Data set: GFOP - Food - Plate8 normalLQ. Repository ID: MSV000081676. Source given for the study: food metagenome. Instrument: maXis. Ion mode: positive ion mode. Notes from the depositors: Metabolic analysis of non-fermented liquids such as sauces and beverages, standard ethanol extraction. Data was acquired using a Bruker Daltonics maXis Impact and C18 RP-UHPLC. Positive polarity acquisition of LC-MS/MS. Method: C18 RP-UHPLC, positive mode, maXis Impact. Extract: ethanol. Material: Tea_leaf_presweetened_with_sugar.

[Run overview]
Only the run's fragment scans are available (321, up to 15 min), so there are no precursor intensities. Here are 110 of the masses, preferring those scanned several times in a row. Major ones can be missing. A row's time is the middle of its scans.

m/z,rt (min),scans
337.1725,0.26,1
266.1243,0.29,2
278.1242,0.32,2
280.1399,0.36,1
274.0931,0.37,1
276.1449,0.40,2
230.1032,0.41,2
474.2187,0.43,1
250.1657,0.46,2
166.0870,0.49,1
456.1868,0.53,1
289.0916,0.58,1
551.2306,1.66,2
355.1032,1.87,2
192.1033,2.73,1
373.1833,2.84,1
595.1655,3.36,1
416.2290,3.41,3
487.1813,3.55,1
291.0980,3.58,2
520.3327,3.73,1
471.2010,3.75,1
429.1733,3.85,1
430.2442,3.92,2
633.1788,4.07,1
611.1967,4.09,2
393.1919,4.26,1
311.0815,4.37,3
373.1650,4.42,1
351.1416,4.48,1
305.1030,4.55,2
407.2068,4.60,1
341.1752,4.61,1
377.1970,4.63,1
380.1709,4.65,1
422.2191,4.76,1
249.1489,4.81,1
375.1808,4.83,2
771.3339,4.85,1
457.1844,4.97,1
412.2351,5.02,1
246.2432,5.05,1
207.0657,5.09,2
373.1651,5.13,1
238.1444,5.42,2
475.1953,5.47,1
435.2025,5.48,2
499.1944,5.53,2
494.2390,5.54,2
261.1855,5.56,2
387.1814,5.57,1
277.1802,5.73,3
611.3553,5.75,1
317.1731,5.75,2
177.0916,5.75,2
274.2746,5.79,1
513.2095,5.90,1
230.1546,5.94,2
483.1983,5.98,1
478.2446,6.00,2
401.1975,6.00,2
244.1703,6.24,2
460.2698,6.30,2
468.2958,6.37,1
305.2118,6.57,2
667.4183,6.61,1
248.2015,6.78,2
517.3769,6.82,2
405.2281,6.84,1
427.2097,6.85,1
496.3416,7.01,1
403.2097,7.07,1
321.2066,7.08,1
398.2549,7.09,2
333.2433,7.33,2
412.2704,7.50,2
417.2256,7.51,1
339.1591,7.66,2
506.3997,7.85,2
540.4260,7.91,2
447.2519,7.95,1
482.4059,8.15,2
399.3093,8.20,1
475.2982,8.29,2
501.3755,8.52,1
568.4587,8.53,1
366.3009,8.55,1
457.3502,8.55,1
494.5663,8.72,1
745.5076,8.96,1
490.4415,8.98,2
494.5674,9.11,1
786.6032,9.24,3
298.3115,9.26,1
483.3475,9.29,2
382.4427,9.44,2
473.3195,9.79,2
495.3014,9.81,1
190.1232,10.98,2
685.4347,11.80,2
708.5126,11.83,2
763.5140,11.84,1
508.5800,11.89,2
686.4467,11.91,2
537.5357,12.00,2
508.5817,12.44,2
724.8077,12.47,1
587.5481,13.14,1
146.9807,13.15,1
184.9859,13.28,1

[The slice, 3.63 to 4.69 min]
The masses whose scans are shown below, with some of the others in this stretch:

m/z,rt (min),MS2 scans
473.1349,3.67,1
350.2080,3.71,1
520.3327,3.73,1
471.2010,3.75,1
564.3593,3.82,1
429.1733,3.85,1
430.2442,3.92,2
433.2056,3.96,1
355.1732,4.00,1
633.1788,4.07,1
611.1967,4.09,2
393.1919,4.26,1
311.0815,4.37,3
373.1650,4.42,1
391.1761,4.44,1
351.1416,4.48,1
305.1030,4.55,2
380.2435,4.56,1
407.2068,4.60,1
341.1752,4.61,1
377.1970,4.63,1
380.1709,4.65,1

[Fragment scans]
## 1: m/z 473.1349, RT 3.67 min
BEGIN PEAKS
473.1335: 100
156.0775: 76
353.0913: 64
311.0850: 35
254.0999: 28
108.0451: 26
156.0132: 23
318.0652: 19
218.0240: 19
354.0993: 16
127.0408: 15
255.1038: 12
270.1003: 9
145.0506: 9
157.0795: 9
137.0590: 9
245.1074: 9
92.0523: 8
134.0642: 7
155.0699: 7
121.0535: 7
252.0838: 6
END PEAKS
Ion C18H25N4O9S+, likely [M+H]+ of C18H24N4O9S; structure open. (p = 0.98). Class: Benzene and substituted derivatives.
Peak formulas, by exact mass:
  92.0523 C3H10NS+
  108.0451 C6H6NO+
  134.0642 C5H12NOS+
  137.0590 C6H7N3O+•
  156.0775 C6H10N3O2+
  318.0652 C12H16NO7S+
  354.0993 C11H20N3O8S+
  473.1335 C18H25N4O9S+ (precursor)
Chance of each structure for C18H24N4O9S [M+H]+:
  COc1cc(NS(=O)(=O)c2ccc(NC3OC(CO)C(O)C(O)C3O)cc2)nc(OC)n1 (in silico) (18%)
  other (82%)

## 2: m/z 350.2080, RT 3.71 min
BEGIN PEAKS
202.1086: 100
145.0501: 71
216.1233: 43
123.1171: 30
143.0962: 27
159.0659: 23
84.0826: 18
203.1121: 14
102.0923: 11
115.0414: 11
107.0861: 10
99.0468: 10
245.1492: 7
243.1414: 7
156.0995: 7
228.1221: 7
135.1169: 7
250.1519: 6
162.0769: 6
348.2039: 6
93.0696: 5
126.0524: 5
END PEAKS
By mass alone: 135.1169 C10H15+, 123.1171 C9H15+, 107.0861 C8H11+, 102.0923 C5H12NO+, 93.0696 C7H9+. Formula candidates: C18H28N3O4+, score 0.33.

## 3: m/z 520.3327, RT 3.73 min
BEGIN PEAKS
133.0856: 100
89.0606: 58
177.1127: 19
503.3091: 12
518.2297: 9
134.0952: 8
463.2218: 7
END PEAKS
Level 3: C22H46O12 | [M+NH4]+ | undecaethylene glycol or isomer | OCCOCCOCCOCCOCCOCCOCCOCCOCCOCCOCCO. Compound class: Organic oxygen compounds > Organooxygen compounds.
Peak formulas, by exact mass:
  89.0606 C4H9O2+
  133.0856 C6H13O3+
  177.1127 C8H17O4+
  503.3091 C22H47O12+

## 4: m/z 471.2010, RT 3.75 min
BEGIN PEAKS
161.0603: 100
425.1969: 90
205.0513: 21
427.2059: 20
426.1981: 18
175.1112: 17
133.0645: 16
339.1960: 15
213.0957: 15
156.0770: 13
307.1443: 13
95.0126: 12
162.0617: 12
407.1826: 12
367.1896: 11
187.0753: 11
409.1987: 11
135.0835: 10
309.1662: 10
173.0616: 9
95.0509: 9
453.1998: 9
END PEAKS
[M+H]+ of C26H30O8. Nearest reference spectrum Limonin, CC1(C)OC2CC(=O)OCC23C1CC(=O)C1(C)C3CCC2(C)C(c3ccoc3)OC(=O)C3OC321; the fit is partial, so an isomer is as likely. Belongs to Lipids and lipid-like molecules > Prenol lipids.
Peak formulas, by exact mass:
  95.0126 C5H3O2+
  133.0645 C9H9O+
  161.0603 C10H9O2+
  187.0753 C12H11O2+
  205.0513 C11H9O4+
  339.1960 C22H27O3+
  367.1896 C23H27O4+
  425.1969 C25H29O6+

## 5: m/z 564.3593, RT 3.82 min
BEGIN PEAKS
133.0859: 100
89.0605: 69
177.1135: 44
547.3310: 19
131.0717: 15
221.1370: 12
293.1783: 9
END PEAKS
Tentative: dodecaethylene glycol (C24H50O13, [M+NH4]+), C(COCCOCCOCCO)OCCOCCOCCOCCOCCOCCOCCOCCO, or a close isomer. (Organooxygen compounds).
Peak formulas, by exact mass:
  89.0605 C4H9O2+
  131.0717 C6H11O3+
  133.0859 C6H13O3+
  177.1135 C8H17O4+

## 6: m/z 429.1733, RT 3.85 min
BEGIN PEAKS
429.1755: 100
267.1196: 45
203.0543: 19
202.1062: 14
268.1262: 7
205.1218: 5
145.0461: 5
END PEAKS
Ion formula probably C18H30NaO10+. The call may need more than this one scan.

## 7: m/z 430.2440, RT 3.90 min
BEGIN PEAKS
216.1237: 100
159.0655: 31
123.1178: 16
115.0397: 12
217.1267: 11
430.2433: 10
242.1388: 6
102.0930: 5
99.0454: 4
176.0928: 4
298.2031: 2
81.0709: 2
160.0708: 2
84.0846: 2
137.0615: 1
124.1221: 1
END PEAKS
Likely COC(=O)CCC(=O)OCCN1C(C)(C)CC(OC(=O)CCC(=O)OC)CC1(C)C (C21H35NO8, [M+H]+). (p = 0.78). Class: Carboxylic acids and derivatives.
Peak formulas, by exact mass:
  115.0397 C5H7O3+ (*C(=O)CCC(=O)OC)
  123.1178 C9H15+
  159.0655 C7H11O4+ (*CCOC(=O)CCC(=O)OC)
  216.1237 C10H18NO4+
  242.1388 C12H20NO4+
  430.2433 C21H36NO8+ (precursor)
Chance of each structure for C21H35NO8 [M+H]+:
  COC(=O)CCC(=O)OCCN1C(C)(C)CC(OC(=O)CCC(=O)OC)CC1(C)C (78%)
  other (22%)

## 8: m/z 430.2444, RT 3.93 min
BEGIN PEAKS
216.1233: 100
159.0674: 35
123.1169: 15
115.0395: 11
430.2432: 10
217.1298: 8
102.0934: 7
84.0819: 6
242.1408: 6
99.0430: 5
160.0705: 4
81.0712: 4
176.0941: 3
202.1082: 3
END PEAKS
Likely COC(=O)CCC(=O)OCCN1C(C)(C)CC(OC(=O)CCC(=O)OC)CC1(C)C (C21H35NO8, [M+H]+). (p = 0.78). Class: Carboxylic acids and derivatives.
Peak formulas, by exact mass:
  84.0819 C5H10N+ tetrahydropyridinium (piperidine type)
  115.0395 C5H7O3+ (*C(=O)CCC(=O)OC)
  123.1169 C9H15+
  216.1233 C10H18NO4+
  242.1408 C12H20NO4+
  430.2432 C21H36NO8+ (precursor)
Chance of each structure for C21H35NO8 [M+H]+:
  COC(=O)CCC(=O)OCCN1C(C)(C)CC(OC(=O)CCC(=O)OC)CC1(C)C (78%)
  other (22%)

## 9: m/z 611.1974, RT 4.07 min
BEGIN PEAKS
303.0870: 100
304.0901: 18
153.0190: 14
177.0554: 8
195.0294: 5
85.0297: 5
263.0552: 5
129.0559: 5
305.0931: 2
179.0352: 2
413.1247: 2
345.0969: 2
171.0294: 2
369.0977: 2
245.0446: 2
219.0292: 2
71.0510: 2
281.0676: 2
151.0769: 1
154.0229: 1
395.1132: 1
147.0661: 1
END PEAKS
[M+H]+ of C28H34O15; a weak lead is Hesperidin, COc1ccc(C2CC(=O)c3c(O)cc(OC4OC(COC5OC(C)C(O)C(O)C5O)C(O)C(O)C4O)cc3O2)cc1O or something close to it. (p = 0.52). Class: Flavonoids.
Peak formulas, by exact mass:
  85.0297 C4H5O2+
  129.0559 C6H9O3+
  153.0190 C7H5O4+
  177.0554 C10H9O3+
  195.0294 C9H7O5+
  263.0552 C13H11O6+
  303.0870 C16H15O6+

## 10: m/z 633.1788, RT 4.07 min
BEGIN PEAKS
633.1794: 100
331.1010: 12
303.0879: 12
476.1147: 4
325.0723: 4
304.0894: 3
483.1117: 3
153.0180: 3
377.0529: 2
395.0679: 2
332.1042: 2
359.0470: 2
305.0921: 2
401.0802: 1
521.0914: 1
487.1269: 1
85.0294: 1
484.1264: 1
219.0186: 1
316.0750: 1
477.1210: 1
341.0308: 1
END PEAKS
Comes out with scan 9, and the two masses fit one molecule, C28H34O15, as [M+H]+ there and [M+Na]+ here. From this scan alone: Likely Neohesperidin, COc1ccc(C2CC(=O)c3c(O)cc(OC4OC(CO)C(O)C(O)C4OC4OC(C)C(O)C(O)C4O)cc3O2)cc1O or a close isomer (C28H34O15, [M+Na]+). (p = 0.88). Class: Flavonoids.
Peak formulas, by exact mass:
  85.0294 C4H5O2+
  153.0180 C7H5O4+
  303.0879 C16H15O6+
  325.0723 C18H13O6+
  331.1010 C12H20NaO9+
  341.0308 C17H9O8+
  377.0529 C17H13O10+
  483.1117 C19H24NaO13+
  487.1269 C24H23O11+
  633.1794 C28H34NaO15+ (precursor)
Chance of each structure for C28H34O15 [M+Na]+:
  Neohesperidin, COc1ccc(C2CC(=O)c3c(O)cc(OC4OC(CO)C(O)C(O)C4OC4OC(C)C(O)C(O)C4O)cc3O2)cc1O (10%)
  Hesperidin, COc1ccc(C2CC(=O)c3c(O)cc(OC4OC(COC5OC(C)C(O)C(O)C5O)C(O)C(O)C4O)cc3O2)cc1O (6%)
  COc1cc(C2CC(=O)c3c(O)cc(OC4OC(CO)C(O)C(O)C4OC4OC(C)C(O)C(O)C4O)cc3O2)ccc1O (6%)
  COc1ccc(C=CC(=O)c2c(O)cc(OC3OC(CO)C(O)C(O)C3OC3OC(C)C(O)C(O)C3O)cc2O)cc1O (6%)
  Clematin, COc1cc(C2CC(=O)c3c(O)cc(OC4OC(COC5OC(C)C(O)C(O)C5O)C(O)C(O)C4O)cc3O2)ccc1O (4%)
  other (68%)

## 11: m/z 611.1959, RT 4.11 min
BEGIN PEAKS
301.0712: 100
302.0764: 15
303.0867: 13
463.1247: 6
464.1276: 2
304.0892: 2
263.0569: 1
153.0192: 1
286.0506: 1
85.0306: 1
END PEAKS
Appears at about the same time as scan 10, and the two masses fit one molecule, C28H34O15, as [M+Na]+ there and [M+H]+ here. [M+H]+ of C28H34O15: Neohesperidin, COc1ccc(C2CC(=O)c3c(O)cc(OC4OC(CO)C(O)C(O)C4OC4OC(C)C(O)C(O)C4O)cc3O2)cc1O, or an isomer much like it. (p = 0.91). Class: Flavonoids. This scan alone may not settle the call.
Peak formulas, by exact mass:
  301.0712 C16H13O6+
  303.0867 C16H15O6+
  463.1247 C22H23O11+

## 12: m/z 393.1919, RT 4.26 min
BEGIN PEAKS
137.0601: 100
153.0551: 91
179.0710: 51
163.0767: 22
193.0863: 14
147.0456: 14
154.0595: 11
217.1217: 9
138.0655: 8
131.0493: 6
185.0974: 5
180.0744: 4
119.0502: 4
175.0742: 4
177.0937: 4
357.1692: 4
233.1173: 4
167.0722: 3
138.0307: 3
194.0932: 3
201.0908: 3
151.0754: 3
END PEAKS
[M+H]+ of C21H28O7; best candidate, uncertain: COc1cc(CCC(O)CC(O)CCc2cc(O)c(O)c(OC)c2)ccc1O. (p = 0.56). Class: Diarylheptanoids.
Peak formulas, by exact mass:
  119.0502 C8H7O+
  131.0493 C9H7O+
  137.0601 C8H9O2+
  147.0456 C9H7O2+
  153.0551 C8H9O3+
  163.0767 C10H11O2+
  179.0710 C10H11O3+
  185.0974 C13H13O+
  193.0863 C11H13O3+
Chance of each structure for C21H28O7 [M+H]+:
  COc1cc(CCC(O)CC(O)CCc2cc(O)c(O)c(OC)c2)ccc1O (56%)
  COc1ccc(CCC(O)CC(O)CCc2cc(O)c(O)c(OC)c2)cc1O (6%)
  other (38%)

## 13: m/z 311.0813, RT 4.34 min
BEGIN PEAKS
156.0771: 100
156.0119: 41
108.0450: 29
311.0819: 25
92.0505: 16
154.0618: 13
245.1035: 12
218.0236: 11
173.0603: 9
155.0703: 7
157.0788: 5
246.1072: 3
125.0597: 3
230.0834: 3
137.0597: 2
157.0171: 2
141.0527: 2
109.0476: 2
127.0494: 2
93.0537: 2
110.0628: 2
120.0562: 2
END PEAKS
Likely Sulfadimethoxine, COc1cc(NS(=O)(=O)c2ccc(N)cc2)nc(OC)n1 (C12H14N4O4S, [M+H]+). (p = 0.79). Class: Benzene and substituted derivatives.
Peak formulas, by exact mass:
  92.0505 C6H6N+ (*c1ccc(N)cc1)
  108.0450 C6H6NO+
  154.0618 C6H8N3O2+ (*Nc1cc(OC)nc(OC)n1)
  155.0703 C8H11O3+
  156.0119 C6H6NO2S+ (*S(=O)(=O)c1ccc(N)cc1)
  156.0771 C6H10N3O2+ (*Nc1cc(OC)nc(OC)n1)
  218.0236 C6H8N3O4S+ (*S(=O)(=O)Nc1cc(OC)nc(OC)n1)
  245.1035 C12H13N4O2+
  311.0819 C12H15N4O4S+ (precursor)
Chance of each structure for C12H14N4O4S [M+H]+:
  Sulfadimethoxine, COc1cc(NS(=O)(=O)c2ccc(N)cc2)nc(OC)n1 (79%)
  sulphamoprine, COc1cc(OC)nc(NS(=O)(=O)c2ccc(N)cc2)n1 (9%)
  Sulfadoxine, COc1ncnc(NS(=O)(=O)c2ccc(N)cc2)c1OC (5%)
  other (7%)

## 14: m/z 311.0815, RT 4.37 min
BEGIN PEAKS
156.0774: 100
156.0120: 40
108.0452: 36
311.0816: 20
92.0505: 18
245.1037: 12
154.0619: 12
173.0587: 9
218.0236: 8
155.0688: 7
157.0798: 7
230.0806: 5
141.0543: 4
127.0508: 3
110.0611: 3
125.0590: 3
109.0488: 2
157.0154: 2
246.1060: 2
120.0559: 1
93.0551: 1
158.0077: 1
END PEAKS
Likely Sulfadimethoxine, COc1cc(NS(=O)(=O)c2ccc(N)cc2)nc(OC)n1 (C12H14N4O4S, [M+H]+). (p = 0.79). Class: Benzene and substituted derivatives.
Peak formulas, by exact mass:
  92.0505 C6H6N+ (*c1ccc(N)cc1)
  108.0452 C6H6NO+
  141.0543 C7H9O3+
  154.0619 C6H8N3O2+ (*Nc1cc(OC)nc(OC)n1)
  156.0120 C6H6NO2S+ (*S(=O)(=O)c1ccc(N)cc1)
  156.0774 C6H10N3O2+ (*Nc1cc(OC)nc(OC)n1)
  218.0236 C6H8N3O4S+ (*S(=O)(=O)Nc1cc(OC)nc(OC)n1)
  245.1037 C12H13N4O2+
  311.0816 C12H15N4O4S+ (precursor)
Chance of each structure for C12H14N4O4S [M+H]+:
  Sulfadimethoxine, COc1cc(NS(=O)(=O)c2ccc(N)cc2)nc(OC)n1 (79%)
  sulphamoprine, COc1cc(OC)nc(NS(=O)(=O)c2ccc(N)cc2)n1 (9%)
  Sulfadoxine, COc1ncnc(NS(=O)(=O)c2ccc(N)cc2)c1OC (5%)
  other (7%)

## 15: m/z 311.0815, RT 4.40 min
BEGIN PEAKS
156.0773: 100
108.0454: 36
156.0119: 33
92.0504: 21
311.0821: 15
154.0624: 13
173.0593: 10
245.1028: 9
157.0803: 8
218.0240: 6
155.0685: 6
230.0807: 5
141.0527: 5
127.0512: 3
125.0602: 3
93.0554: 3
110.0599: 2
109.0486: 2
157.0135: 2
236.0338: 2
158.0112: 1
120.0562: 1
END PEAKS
Likely Sulfadimethoxine, COc1cc(NS(=O)(=O)c2ccc(N)cc2)nc(OC)n1 (C12H14N4O4S, [M+H]+). (p = 0.79). Class: Benzene and substituted derivatives.
Peak formulas, by exact mass:
  92.0504 C6H6N+ (*c1ccc(N)cc1)
  108.0454 C6H6NO+
  154.0624 C6H8N3O2+ (*Nc1cc(OC)nc(OC)n1)
  156.0119 C6H6NO2S+ (*S(=O)(=O)c1ccc(N)cc1)
  156.0773 C6H10N3O2+ (*Nc1cc(OC)nc(OC)n1)
  218.0240 C6H8N3O4S+ (*S(=O)(=O)Nc1cc(OC)nc(OC)n1)
  245.1028 C12H13N4O2+
  311.0821 C12H15N4O4S+ (precursor)
Chance of each structure for C12H14N4O4S [M+H]+:
  Sulfadimethoxine, COc1cc(NS(=O)(=O)c2ccc(N)cc2)nc(OC)n1 (79%)
  sulphamoprine, COc1cc(OC)nc(NS(=O)(=O)c2ccc(N)cc2)n1 (9%)
  Sulfadoxine, COc1ncnc(NS(=O)(=O)c2ccc(N)cc2)c1OC (5%)
  other (7%)

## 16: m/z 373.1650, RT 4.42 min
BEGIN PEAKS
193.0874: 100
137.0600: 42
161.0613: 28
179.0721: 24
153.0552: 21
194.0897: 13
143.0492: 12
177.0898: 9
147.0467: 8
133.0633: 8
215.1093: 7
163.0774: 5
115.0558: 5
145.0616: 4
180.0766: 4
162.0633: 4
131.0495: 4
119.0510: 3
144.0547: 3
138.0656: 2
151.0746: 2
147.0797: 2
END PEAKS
[M+H-H2O]+ of C21H26O7; best candidate, uncertain: COc1cc(CCC(=O)CC(O)CCc2cc(O)c(O)c(OC)c2)ccc1O. (p = 0.52). Class: Diarylheptanoids.
Peak formulas, by exact mass:
  137.0600 C8H9O2+
  143.0492 C10H7O+
  153.0552 C8H9O3+
  161.0613 C10H9O2+
  179.0721 C10H11O3+
  193.0874 C11H13O3+
Chance of each structure for C21H26O7 [M+H-H2O]+:
  COc1cc(CCC(=O)CC(O)CCc2cc(O)c(O)c(OC)c2)ccc1O (52%)
  other (48%)

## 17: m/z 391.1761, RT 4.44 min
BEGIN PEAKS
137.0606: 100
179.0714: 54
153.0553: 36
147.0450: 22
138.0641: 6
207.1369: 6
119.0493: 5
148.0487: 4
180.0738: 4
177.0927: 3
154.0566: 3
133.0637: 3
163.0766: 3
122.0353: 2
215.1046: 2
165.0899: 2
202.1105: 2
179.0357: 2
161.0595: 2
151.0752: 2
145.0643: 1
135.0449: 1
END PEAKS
[M+H]+ of C21H26O7; best candidate, uncertain: COc1cc(CCC(=O)CC(O)CCc2cc(O)c(O)c(OC)c2)ccc1O. (p = 0.62). Class: Diarylheptanoids.
Peak formulas, by exact mass:
  119.0493 C8H7O+
  137.0606 C8H9O2+
  147.0450 C9H7O2+
  153.0553 C8H9O3+
  179.0714 C10H11O3+
Chance of each structure for C21H26O7 [M+H]+:
  COc1cc(CCC(=O)CC(O)CCc2cc(O)c(O)c(OC)c2)ccc1O (62%)
  COc1cc(CCC(=O)CC(O)CCc2ccc(O)c(OCO)c2)ccc1O (4%)
  other (34%)

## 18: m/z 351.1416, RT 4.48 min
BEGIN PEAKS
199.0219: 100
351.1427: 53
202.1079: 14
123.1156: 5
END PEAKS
Ion formula probably C16H24NaO7+. (p = 0.81).
Peak formulas, by exact mass:
  199.0219 C6H8NaO6+
  351.1427 C16H24NaO7+ (precursor)

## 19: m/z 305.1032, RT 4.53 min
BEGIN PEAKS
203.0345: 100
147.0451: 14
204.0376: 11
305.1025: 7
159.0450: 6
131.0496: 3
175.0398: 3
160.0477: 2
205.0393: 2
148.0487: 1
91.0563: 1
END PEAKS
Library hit: Oxypeucedanin; C16H16O6; [M+H]+; CC(C)(O)C(O)COc1c2ccoc2cc2oc(=O)ccc12. Compound class: Coumarins and derivatives.
Peak formulas, by exact mass:
  131.0496 C9H7O+
  147.0451 C9H7O2+
  159.0450 C10H7O2+
  175.0398 C10H7O3+
  203.0345 C11H7O4+ (*Oc1c2ccoc2cc2oc(=O)ccc12)
  305.1025 C16H17O6+ (precursor)

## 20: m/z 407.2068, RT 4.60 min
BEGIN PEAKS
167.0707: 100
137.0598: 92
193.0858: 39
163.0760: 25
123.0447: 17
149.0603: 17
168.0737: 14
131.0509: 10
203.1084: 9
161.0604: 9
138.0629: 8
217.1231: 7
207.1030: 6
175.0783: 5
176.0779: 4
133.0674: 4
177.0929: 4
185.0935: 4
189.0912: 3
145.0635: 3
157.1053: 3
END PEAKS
[M+H]+ of C22H30O7; best candidate, uncertain: COc1cc(CCC(O)CC(O)CCc2cc(OC)c(O)c(OC)c2)ccc1O. (p = 0.66). Class: Diarylheptanoids.
Peak formulas, by exact mass:
  123.0447 C7H7O2+
  137.0598 C8H9O2+
  149.0603 C9H9O2+
  161.0604 C10H9O2+
  163.0760 C10H11O2+
  167.0707 C9H11O3+
  193.0858 C11H13O3+
  203.1084 C13H15O2+
  207.1030 C12H15O3+
  217.1231 C14H17O2+
Chance of each structure for C22H30O7 [M+H]+:
  COc1cc(CCC(O)CC(O)CCc2cc(OC)c(O)c(OC)c2)ccc1O (66%)
  other (34%)

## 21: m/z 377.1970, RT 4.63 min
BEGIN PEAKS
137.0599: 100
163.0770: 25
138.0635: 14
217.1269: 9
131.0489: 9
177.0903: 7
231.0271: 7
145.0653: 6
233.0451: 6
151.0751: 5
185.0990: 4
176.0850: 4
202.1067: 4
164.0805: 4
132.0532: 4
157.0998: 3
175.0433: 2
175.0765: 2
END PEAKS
Likely Octahydrocurcumin, COc1cc(CCC(O)CC(O)CCc2ccc(O)c(OC)c2)ccc1O (C21H28O6, [M+H]+). (p = 0.78). Class: Diarylheptanoids.
Peak formulas, by exact mass:
  131.0489 C9H7O+
  137.0599 C8H9O2+ (*Cc1ccc(O)c(OC)c1)
  145.0653 C10H9O+
  151.0751 C9H11O2+ (*CCc1ccc(O)c(OC)c1)
  163.0770 C10H11O2+
  233.0451 C12H9O5+
Chance of each structure for C21H28O6 [M+H]+:
  Octahydrocurcumin, COc1cc(CCC(O)CC(O)CCc2ccc(O)c(OC)c2)ccc1O (78%)
  other (22%)

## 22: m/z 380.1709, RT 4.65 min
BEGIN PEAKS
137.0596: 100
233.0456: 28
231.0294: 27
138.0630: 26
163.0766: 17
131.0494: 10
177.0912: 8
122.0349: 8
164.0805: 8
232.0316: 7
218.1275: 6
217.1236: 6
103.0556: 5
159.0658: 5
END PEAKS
Ion formula probably C19H26NO7+. (p = 0.60).
Peak formulas, by exact mass:
  103.0556 C8H7+
  131.0494 C9H7O+
  137.0596 C8H9O2+
  159.0658 C7H11O4+
  163.0766 C10H11O2+
  177.0912 C11H13O2+
  217.1236 C14H17O2+
  233.0456 C12H9O5+

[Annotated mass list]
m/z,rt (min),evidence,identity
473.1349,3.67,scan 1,probably C18H24N4O9S [M+H]+
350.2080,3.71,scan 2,no label
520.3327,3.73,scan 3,"tentatively undecaethylene glycol or an isomer, C22H46O12 [M+NH4]+, usually a lab contaminant"
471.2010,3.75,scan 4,"tentatively Limonin or an isomer, C26H30O8 [M+H]+"
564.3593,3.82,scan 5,"tentatively dodecaethylene glycol or an isomer, C24H50O13 [M+NH4]+, usually a lab contaminant"
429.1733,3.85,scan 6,tentatively C18H30NaO10+
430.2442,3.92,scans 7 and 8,"likely COC(=O)CCC(=O)OCCN1C(C)(C)CC(OC(=O)CCC(=O)OC)CC1(C)C, C21H35NO8 [M+H]+, usually a lab contaminant"
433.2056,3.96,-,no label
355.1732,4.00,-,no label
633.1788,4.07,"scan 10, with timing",probably [M+Na]+ of the molecule that gives 611.1967 (likely Neohesperidin or an isomer)
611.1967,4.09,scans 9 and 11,"likely Neohesperidin or an isomer, C28H34O15 [M+H]+"
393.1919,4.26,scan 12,"tentatively COc1cc(CCC(O)CC(O)CCc2cc(O)c(O)c(OC)c2)ccc1O, C21H28O7 [M+H]+"
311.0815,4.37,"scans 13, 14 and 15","likely Sulfadimethoxine, C12H14N4O4S [M+H]+, often an added standard"
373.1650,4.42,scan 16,"tentatively COc1cc(CCC(=O)CC(O)CCc2cc(O)c(O)c(OC)c2)ccc1O, C21H26O7 [M+H-H2O]+"
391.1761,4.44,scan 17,"tentatively COc1cc(CCC(=O)CC(O)CCc2cc(O)c(O)c(OC)c2)ccc1O, C21H26O7 [M+H]+"
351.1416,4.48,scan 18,tentatively C16H24NaO7+
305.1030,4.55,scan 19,"putatively Oxypeucedanin, C16H16O6 [M+H]+"
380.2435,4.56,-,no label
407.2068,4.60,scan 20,"tentatively COc1cc(CCC(O)CC(O)CCc2cc(OC)c(O)c(OC)c2)ccc1O, C22H30O7 [M+H]+"
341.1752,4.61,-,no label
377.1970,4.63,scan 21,"likely Octahydrocurcumin, C21H28O6 [M+H]+"
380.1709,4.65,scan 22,tentatively C19H26NO7+

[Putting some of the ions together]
- At 4.09 min, 2 masses probably come from one molecule, likely Neohesperidin or an isomer (C28H34O15): 611.1967 [M+H]+ and 633.1788 [M+Na]+.